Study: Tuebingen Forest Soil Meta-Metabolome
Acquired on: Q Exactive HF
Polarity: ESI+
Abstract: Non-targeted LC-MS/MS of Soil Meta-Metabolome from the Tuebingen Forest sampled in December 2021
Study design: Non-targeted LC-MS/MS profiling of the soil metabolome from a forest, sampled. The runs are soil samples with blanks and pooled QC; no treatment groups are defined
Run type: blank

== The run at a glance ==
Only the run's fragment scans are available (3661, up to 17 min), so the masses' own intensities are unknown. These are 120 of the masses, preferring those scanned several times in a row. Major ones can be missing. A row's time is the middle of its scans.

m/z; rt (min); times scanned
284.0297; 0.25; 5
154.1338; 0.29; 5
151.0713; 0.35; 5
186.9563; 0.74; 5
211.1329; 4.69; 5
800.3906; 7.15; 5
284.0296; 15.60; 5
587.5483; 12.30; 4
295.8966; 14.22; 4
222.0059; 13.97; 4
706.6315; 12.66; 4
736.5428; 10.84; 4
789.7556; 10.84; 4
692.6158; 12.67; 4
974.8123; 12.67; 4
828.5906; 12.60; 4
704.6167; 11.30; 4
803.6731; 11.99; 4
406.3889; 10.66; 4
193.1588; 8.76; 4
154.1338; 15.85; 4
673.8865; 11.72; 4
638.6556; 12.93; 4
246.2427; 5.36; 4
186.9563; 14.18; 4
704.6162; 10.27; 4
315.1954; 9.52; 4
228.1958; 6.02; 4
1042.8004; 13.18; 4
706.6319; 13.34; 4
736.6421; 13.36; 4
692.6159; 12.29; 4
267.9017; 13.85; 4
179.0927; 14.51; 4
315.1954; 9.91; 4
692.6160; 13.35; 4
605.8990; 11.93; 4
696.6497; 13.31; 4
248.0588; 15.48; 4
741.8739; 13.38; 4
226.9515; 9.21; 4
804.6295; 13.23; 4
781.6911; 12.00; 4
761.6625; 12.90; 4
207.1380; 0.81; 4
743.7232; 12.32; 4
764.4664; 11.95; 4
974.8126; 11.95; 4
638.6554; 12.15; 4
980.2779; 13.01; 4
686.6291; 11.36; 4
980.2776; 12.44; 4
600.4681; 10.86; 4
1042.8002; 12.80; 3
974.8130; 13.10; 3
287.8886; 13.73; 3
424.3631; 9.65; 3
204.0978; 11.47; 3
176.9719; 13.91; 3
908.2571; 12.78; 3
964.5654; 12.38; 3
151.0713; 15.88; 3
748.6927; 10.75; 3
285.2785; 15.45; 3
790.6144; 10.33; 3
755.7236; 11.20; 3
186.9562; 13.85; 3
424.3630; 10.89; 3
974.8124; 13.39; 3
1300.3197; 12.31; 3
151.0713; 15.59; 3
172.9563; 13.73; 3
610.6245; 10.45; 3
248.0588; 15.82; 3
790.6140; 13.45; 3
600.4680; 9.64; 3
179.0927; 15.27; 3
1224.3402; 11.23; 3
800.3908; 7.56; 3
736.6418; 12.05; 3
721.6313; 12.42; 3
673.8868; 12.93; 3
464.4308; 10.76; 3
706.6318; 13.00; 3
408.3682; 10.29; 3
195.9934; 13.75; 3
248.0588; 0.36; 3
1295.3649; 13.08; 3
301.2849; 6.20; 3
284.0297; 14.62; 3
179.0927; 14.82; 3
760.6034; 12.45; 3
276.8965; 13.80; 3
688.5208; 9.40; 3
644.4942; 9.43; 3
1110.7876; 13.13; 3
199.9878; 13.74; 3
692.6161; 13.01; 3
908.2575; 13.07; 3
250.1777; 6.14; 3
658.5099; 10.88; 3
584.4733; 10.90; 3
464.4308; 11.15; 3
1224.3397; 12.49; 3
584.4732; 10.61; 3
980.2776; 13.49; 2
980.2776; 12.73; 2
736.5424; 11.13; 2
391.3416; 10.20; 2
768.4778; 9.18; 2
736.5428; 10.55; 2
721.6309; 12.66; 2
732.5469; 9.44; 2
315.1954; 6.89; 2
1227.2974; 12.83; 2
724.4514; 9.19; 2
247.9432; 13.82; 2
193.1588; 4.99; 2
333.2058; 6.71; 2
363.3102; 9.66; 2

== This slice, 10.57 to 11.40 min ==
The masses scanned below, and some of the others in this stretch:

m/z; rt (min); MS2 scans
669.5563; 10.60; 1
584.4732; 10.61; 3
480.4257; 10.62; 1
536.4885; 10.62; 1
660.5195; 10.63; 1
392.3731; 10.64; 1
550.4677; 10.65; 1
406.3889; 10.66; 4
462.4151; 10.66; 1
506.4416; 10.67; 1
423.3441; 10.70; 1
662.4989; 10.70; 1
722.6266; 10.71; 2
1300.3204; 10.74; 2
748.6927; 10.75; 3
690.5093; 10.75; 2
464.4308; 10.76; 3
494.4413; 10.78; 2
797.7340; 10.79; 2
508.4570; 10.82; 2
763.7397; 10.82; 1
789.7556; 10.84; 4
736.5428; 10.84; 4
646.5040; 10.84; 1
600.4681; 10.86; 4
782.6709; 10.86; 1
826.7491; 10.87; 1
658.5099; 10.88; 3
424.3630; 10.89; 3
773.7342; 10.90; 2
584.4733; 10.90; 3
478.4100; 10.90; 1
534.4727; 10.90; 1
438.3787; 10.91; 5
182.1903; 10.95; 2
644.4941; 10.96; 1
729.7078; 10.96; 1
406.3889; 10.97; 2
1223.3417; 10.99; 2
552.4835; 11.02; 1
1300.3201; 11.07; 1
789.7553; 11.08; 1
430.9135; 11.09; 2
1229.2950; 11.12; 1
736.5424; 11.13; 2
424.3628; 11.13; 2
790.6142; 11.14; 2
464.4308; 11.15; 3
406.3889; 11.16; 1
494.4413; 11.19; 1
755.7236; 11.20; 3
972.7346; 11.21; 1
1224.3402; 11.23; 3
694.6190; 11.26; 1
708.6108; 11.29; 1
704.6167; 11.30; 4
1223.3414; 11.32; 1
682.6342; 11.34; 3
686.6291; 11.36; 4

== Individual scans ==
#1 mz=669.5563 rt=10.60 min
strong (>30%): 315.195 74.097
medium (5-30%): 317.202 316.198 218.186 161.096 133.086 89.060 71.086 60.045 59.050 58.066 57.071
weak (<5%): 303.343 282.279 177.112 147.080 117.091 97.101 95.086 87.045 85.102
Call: Ion formula probably C42H73N2O4+. Another ion of the same compound would help confirm this.
Annotated peaks: 57.071: C4H9+; 58.066: C3H8N+; 59.050: C3H7O+; 60.045: C2H6NO+; 71.086: C5H11+; 74.097: C4H12N+; 161.096: C11H13O+; 315.195: C20H27O3+

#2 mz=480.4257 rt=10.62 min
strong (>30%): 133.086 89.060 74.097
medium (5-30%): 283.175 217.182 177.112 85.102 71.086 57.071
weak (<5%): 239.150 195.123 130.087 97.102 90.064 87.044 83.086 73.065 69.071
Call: Composition C26H58NO6+; not identified further. Likely class: Organooxygen compounds.
Annotated peaks: 57.071: C4H9+; 71.086: C5H11+; 85.102: C6H13+; 97.102: C7H13+; 239.150: C10H23O6+

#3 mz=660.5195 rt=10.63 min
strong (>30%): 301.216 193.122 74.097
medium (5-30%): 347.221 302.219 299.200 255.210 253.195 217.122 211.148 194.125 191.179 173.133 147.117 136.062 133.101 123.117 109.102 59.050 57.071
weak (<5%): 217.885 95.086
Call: Composition C40H70NO6+; not identified further.
Annotated peaks: 57.071: C4H9+; 59.050: C3H7O+; 95.086: C7H11+; 109.102: C8H13+; 123.117: C9H15+; 133.101: C10H13+; 147.117: C11H15+; 173.133: C13H17+; 191.179: C14H23+; 193.122: C12H17O2+; 211.148: C16H19+; 217.122: C14H17O2+; 253.195: C19H25+

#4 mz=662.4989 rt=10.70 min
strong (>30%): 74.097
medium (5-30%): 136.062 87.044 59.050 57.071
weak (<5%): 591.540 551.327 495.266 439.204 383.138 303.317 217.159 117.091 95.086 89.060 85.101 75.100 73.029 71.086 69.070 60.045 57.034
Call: Candidate ion formulas, none certain: C39H68NO7+ 0.64. If right, neutral C39H67NO7, [M+H]+. If C39H68NO7+: fragments: 136.062 C4H10NO4+, 87.044 C4H7O2+, 74.097 C4H12N+, 71.086 C5H11+, 59.050 C3H7O+, 57.071 C4H9+, 57.034 C3H5O+.

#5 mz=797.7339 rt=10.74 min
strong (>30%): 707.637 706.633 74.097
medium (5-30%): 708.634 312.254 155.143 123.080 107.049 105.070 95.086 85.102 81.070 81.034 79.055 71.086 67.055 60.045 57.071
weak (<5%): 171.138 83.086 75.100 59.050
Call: Fragments with one fitting formula: 123.080 C8H11O+, 107.049 C7H7O+, 105.070 C8H9+, 95.086 C7H11+, 85.102 C6H13+, 81.070 C6H9+, 81.034 C5H5O+, 79.055 C6H7+, 74.097 C4H12N+, 71.086 C5H11+, 60.045 C2H6NO+.

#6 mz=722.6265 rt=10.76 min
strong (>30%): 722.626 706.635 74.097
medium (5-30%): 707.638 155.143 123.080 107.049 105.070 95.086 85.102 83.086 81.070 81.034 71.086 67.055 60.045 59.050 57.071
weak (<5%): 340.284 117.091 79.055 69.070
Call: A weak lead: Cer 42:0;O5, C42H85NO6, [M+Na]+. Another ion of the same compound would help confirm this.
Annotated peaks: 57.071: C4H9+; 59.050: C3H7O+; 60.045: C2H6NO+; 67.055: C5H7+; 69.070: C5H9+; 71.086: C5H11+; 74.097: C4H12N+; 79.055: C6H7+; 81.034: C5H5O+; 81.070: C6H9+; 83.086: C6H11+; 85.102: C6H13+; 95.086: C7H11+; 105.070: C8H9+; 107.049: C7H7O+; 117.091: C6H13O2+; 123.080: C8H11O+; 155.143: C10H19O+; 340.284: C18H39NNaO3+; 722.626: C42H85NNaO6+ (precursor)

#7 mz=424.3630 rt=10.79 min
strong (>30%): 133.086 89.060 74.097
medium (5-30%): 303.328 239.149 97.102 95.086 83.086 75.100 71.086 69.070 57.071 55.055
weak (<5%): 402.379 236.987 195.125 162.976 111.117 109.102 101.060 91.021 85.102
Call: Composition C22H50NO6+; not identified further. Likely class: Organooxygen compounds.
Annotated peaks: 55.055: C4H7+; 57.071: C4H9+; 69.070: C5H9+; 71.086: C5H11+; 83.086: C6H11+; 85.102: C6H13+; 95.086: C7H11+; 97.102: C7H13+; 101.060: C5H9O2+; 109.102: C8H13+; 239.149: C10H23O6+ loss of C12H27N

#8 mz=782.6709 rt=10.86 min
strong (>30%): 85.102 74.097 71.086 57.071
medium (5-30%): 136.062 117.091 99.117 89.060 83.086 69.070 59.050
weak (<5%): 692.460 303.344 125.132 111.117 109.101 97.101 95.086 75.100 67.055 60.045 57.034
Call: Ion formula probably C43H92NO10+.
Annotated peaks: 57.071: C4H9+; 59.050: C3H7O+; 69.070: C5H9+; 71.086: C5H11+; 83.086: C6H11+; 85.102: C6H13+; 97.101: C7H13+; 99.117: C7H15+; 109.101: C8H13+; 117.091: C6H13O2+

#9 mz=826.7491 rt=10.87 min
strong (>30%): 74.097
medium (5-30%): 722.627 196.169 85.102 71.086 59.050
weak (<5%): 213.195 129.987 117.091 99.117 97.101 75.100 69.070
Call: Fragments with one fitting formula: 85.102 C6H13+, 74.097 C4H12N+, 71.086 C5H11+.

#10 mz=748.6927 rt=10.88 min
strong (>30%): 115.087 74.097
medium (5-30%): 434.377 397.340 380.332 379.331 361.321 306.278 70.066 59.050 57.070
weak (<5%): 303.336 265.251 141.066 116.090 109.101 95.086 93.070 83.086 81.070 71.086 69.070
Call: Candidate ion formulas, none certain: C46H90N3O4+ 0.42. Fragments with one fitting formula: 115.087 C5H11N2O+, 74.097 C4H12N+, 70.066 C4H8N+, 59.050 C3H7O+, 57.070 C4H9+.

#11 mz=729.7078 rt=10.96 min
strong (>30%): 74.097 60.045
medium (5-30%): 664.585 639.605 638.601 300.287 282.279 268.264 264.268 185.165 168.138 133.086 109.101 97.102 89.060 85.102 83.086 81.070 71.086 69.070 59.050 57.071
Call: Ion formula probably C44H93N2O5+. Another ion of the same compound would help confirm this.
Annotated peaks: 57.071: C4H9+; 59.050: C3H7O+; 60.045: C2H6NO+; 69.070: C5H9+; 71.086: C5H11+; 74.097: C4H12N+; 81.070: C6H9+; 83.086: C6H11+; 85.102: C6H13+; 97.102: C7H13+; 109.101: C8H13+; 168.138: C10H18NO+; 185.165: C10H21N2O+; 264.268: C18H34N+; 268.264: C17H34NO+

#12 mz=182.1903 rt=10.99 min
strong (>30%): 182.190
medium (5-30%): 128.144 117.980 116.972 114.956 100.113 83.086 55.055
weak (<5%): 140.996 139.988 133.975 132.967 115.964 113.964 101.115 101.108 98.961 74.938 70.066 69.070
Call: Composition C12H24N+; not identified further. Likely class: Organonitrogen compounds.
Annotated peaks: 55.055: C4H7+ loss of C8H17N; 69.070: C5H9+ loss of C7H15N; 70.066: C4H8N+ loss of C8H16; 83.086: C6H11+ loss of C6H13N; 100.113: C6H14N+ loss of C6H10; 128.144: C8H18N+ loss of C4H6; 182.190: C12H24N+ (precursor)

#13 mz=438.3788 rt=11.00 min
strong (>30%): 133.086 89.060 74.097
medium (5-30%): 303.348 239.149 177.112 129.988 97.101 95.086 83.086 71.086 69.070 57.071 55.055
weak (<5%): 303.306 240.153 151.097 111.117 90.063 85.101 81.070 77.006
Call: Composition C23H52NO6+; not identified further. Likely class: Organooxygen compounds.
Annotated peaks: 55.055: C4H7+; 57.071: C4H9+; 69.070: C5H9+; 71.086: C5H11+; 81.070: C6H9+; 83.086: C6H11+; 95.086: C7H11+; 97.101: C7H13+; 111.117: C8H15+; 151.097: C6H15O4+; 239.149: C10H23O6+ loss of C13H29N; 303.306: C22H39+

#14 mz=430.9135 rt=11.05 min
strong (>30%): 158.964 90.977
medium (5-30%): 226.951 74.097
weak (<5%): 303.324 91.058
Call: Likely salt cluster ion.

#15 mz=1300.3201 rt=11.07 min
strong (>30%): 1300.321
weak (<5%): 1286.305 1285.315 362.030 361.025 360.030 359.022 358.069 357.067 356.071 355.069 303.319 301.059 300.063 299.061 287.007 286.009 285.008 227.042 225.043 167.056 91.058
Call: Unassigned.

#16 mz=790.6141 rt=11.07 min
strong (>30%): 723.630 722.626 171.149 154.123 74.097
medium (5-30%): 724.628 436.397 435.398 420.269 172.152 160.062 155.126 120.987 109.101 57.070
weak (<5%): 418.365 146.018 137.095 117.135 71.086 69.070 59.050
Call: Fragments with one fitting formula: 171.149 C9H19N2O+, 160.062 C7H6N5+, 109.101 C8H13+, 74.097 C4H12N+, 57.070 C4H9+.

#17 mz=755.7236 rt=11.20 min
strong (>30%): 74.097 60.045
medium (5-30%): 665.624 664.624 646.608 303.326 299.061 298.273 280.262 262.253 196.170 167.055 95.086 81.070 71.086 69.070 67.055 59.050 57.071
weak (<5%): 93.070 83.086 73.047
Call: Fragments with one fitting formula: 95.086 C7H11+, 81.070 C6H9+, 74.097 C4H12N+, 71.086 C5H11+, 69.070 C5H9+, 67.055 C5H7+.

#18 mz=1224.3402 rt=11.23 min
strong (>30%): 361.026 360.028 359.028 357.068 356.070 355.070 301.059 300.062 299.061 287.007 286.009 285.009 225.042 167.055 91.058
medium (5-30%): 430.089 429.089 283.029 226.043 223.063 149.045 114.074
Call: Likely siloxane background ion.

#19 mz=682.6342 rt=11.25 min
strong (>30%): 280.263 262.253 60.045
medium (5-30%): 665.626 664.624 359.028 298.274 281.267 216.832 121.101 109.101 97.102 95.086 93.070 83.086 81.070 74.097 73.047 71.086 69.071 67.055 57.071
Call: Likely formula C42H83NO5 ([M+H]+, ion C42H84NO5+).
Annotated peaks: 57.071: C4H9+; 60.045: C2H6NO+; 67.055: C5H7+; 69.071: C5H9+; 71.086: C5H11+; 74.097: C4H12N+; 81.070: C6H9+; 83.086: C6H11+; 93.070: C7H9+; 95.086: C7H11+; 97.102: C7H13+; 109.101: C8H13+; 121.101: C9H13+; 262.253: C18H32N+; 280.263: C18H34NO+; 664.624: C42H82NO4+ loss of H2O

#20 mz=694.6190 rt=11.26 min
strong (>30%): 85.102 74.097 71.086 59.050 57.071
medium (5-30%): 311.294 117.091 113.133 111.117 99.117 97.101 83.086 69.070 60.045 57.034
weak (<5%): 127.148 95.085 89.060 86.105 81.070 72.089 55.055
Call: Ion formula probably C39H84NO8+. Likely class: Organooxygen compounds.
Annotated peaks: 57.034: C3H5O+; 57.071: C4H9+; 59.050: C3H7O+; 69.070: C5H9+; 71.086: C5H11+; 83.086: C6H11+; 85.102: C6H13+; 97.101: C7H13+; 99.117: C7H15+; 111.117: C8H15+; 113.133: C8H17+; 117.091: C6H13O2+

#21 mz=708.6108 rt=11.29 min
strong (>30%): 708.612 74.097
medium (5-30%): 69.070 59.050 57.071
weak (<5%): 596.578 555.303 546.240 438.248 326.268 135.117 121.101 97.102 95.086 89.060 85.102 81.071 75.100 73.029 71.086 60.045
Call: Ion formula probably C41H83NNaO6+. Another ion of the same compound would help confirm this.
Annotated peaks: 57.071: C4H9+; 59.050: C3H7O+; 60.045: C2H6NO+; 69.070: C5H9+; 71.086: C5H11+; 73.029: C3H5O2+; 74.097: C4H12N+; 81.071: C6H9+; 85.102: C6H13+; 95.086: C7H11+; 97.102: C7H13+; 135.117: C10H15+; 326.268: C17H37NNaO3+; 708.612: C41H83NNaO6+ (precursor)

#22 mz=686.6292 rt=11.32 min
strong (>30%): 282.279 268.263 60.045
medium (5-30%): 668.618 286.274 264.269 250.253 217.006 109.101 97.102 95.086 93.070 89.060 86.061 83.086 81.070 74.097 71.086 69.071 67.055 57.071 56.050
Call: A weak lead: Cer 41:0;O5, C41H83NO6, [M+H]+.
Annotated peaks: 56.050: C3H6N+; 57.071: C4H9+; 60.045: C2H6NO+; 67.055: C5H7+; 69.071: C5H9+; 71.086: C5H11+; 74.097: C4H12N+; 81.070: C6H9+; 83.086: C6H11+; 86.061: C4H8NO+; 93.070: C7H9+; 95.086: C7H11+; 97.102: C7H13+; 109.101: C8H13+; 250.253: C17H32N+; 264.269: C18H34N+; 268.263: C17H34NO+; 282.279: C18H36NO+; 286.274: C17H36NO2+

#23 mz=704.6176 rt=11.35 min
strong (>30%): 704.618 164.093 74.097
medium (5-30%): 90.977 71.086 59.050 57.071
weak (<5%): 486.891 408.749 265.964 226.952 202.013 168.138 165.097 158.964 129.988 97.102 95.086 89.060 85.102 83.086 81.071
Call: Probably Cer 42:1;O4, C42H83NO5, as [M+Na]+. Another ion of the same compound would help confirm this.
Annotated peaks: 57.071: C4H9+; 59.050: C3H7O+; 71.086: C5H11+; 74.097: C4H12N+; 81.071: C6H9+; 83.086: C6H11+; 95.086: C7H11+; 97.102: C7H13+; 164.093: C6H14NO4+; 168.138: C10H18NO+; 704.618: C42H83NNaO5+ (precursor)

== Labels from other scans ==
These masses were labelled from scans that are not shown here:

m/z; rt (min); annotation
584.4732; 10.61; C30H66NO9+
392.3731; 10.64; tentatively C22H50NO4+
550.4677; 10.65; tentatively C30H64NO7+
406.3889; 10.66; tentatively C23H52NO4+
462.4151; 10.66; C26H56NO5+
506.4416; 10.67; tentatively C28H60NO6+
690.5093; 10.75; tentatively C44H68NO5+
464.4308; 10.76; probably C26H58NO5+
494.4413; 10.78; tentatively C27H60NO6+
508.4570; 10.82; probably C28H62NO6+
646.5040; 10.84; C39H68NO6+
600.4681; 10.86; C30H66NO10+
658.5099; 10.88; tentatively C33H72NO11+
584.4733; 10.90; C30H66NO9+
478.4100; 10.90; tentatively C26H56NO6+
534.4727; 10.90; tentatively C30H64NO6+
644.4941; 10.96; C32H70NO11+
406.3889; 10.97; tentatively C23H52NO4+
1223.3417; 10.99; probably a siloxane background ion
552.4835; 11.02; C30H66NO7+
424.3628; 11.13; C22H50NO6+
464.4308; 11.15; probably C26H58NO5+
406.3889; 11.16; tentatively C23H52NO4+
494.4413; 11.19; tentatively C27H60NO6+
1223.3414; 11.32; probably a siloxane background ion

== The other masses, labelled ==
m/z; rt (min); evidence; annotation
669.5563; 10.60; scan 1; tentatively C42H73N2O4+
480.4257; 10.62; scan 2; C26H58NO6+
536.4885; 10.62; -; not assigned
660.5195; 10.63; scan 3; C40H70NO6+
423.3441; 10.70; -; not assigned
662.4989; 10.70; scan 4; not assigned
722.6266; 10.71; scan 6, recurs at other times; tentatively Cer 42:0;O5, C42H85NO6 [M+Na]+ (perhaps background, or a peak's tail)
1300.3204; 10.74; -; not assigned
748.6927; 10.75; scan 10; not assigned
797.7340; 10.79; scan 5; not assigned
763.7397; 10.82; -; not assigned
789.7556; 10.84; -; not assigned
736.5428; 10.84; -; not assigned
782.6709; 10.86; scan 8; tentatively C43H92NO10+
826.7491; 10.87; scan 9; not assigned
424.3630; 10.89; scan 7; C22H50NO6+
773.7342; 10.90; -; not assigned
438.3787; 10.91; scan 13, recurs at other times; C23H52NO6+ (perhaps background, or a peak's tail)
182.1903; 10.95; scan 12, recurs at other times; C12H24N+ (perhaps background, or a peak's tail)
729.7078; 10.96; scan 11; tentatively C44H93N2O5+
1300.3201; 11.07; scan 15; not assigned
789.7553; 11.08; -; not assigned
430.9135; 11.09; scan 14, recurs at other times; probably a salt cluster ion (perhaps background, or a peak's tail)
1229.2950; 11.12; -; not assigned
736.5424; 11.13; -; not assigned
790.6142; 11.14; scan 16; not assigned
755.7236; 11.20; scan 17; not assigned
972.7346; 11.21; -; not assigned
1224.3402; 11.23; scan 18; probably a siloxane background ion
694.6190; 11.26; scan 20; tentatively C39H84NO8+
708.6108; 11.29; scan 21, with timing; probably [M+Na]+ of the molecule that gives 686.6291 (tentatively Cer 41:0;O5)
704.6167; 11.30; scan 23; likely Cer 42:1;O4, C42H83NO5 [M+Na]+
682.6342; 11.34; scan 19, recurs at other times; probably C42H83NO5 [M+H]+ (perhaps background, or a peak's tail)
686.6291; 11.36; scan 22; tentatively Cer 41:0;O5, C41H83NO6 [M+H]+

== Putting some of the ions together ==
- At 11.36 min, 2 masses probably come from one molecule, tentatively Cer 41:0;O5 (C41H83NO6): 686.6291 [M+H]+ and 708.6108 [M+Na]+.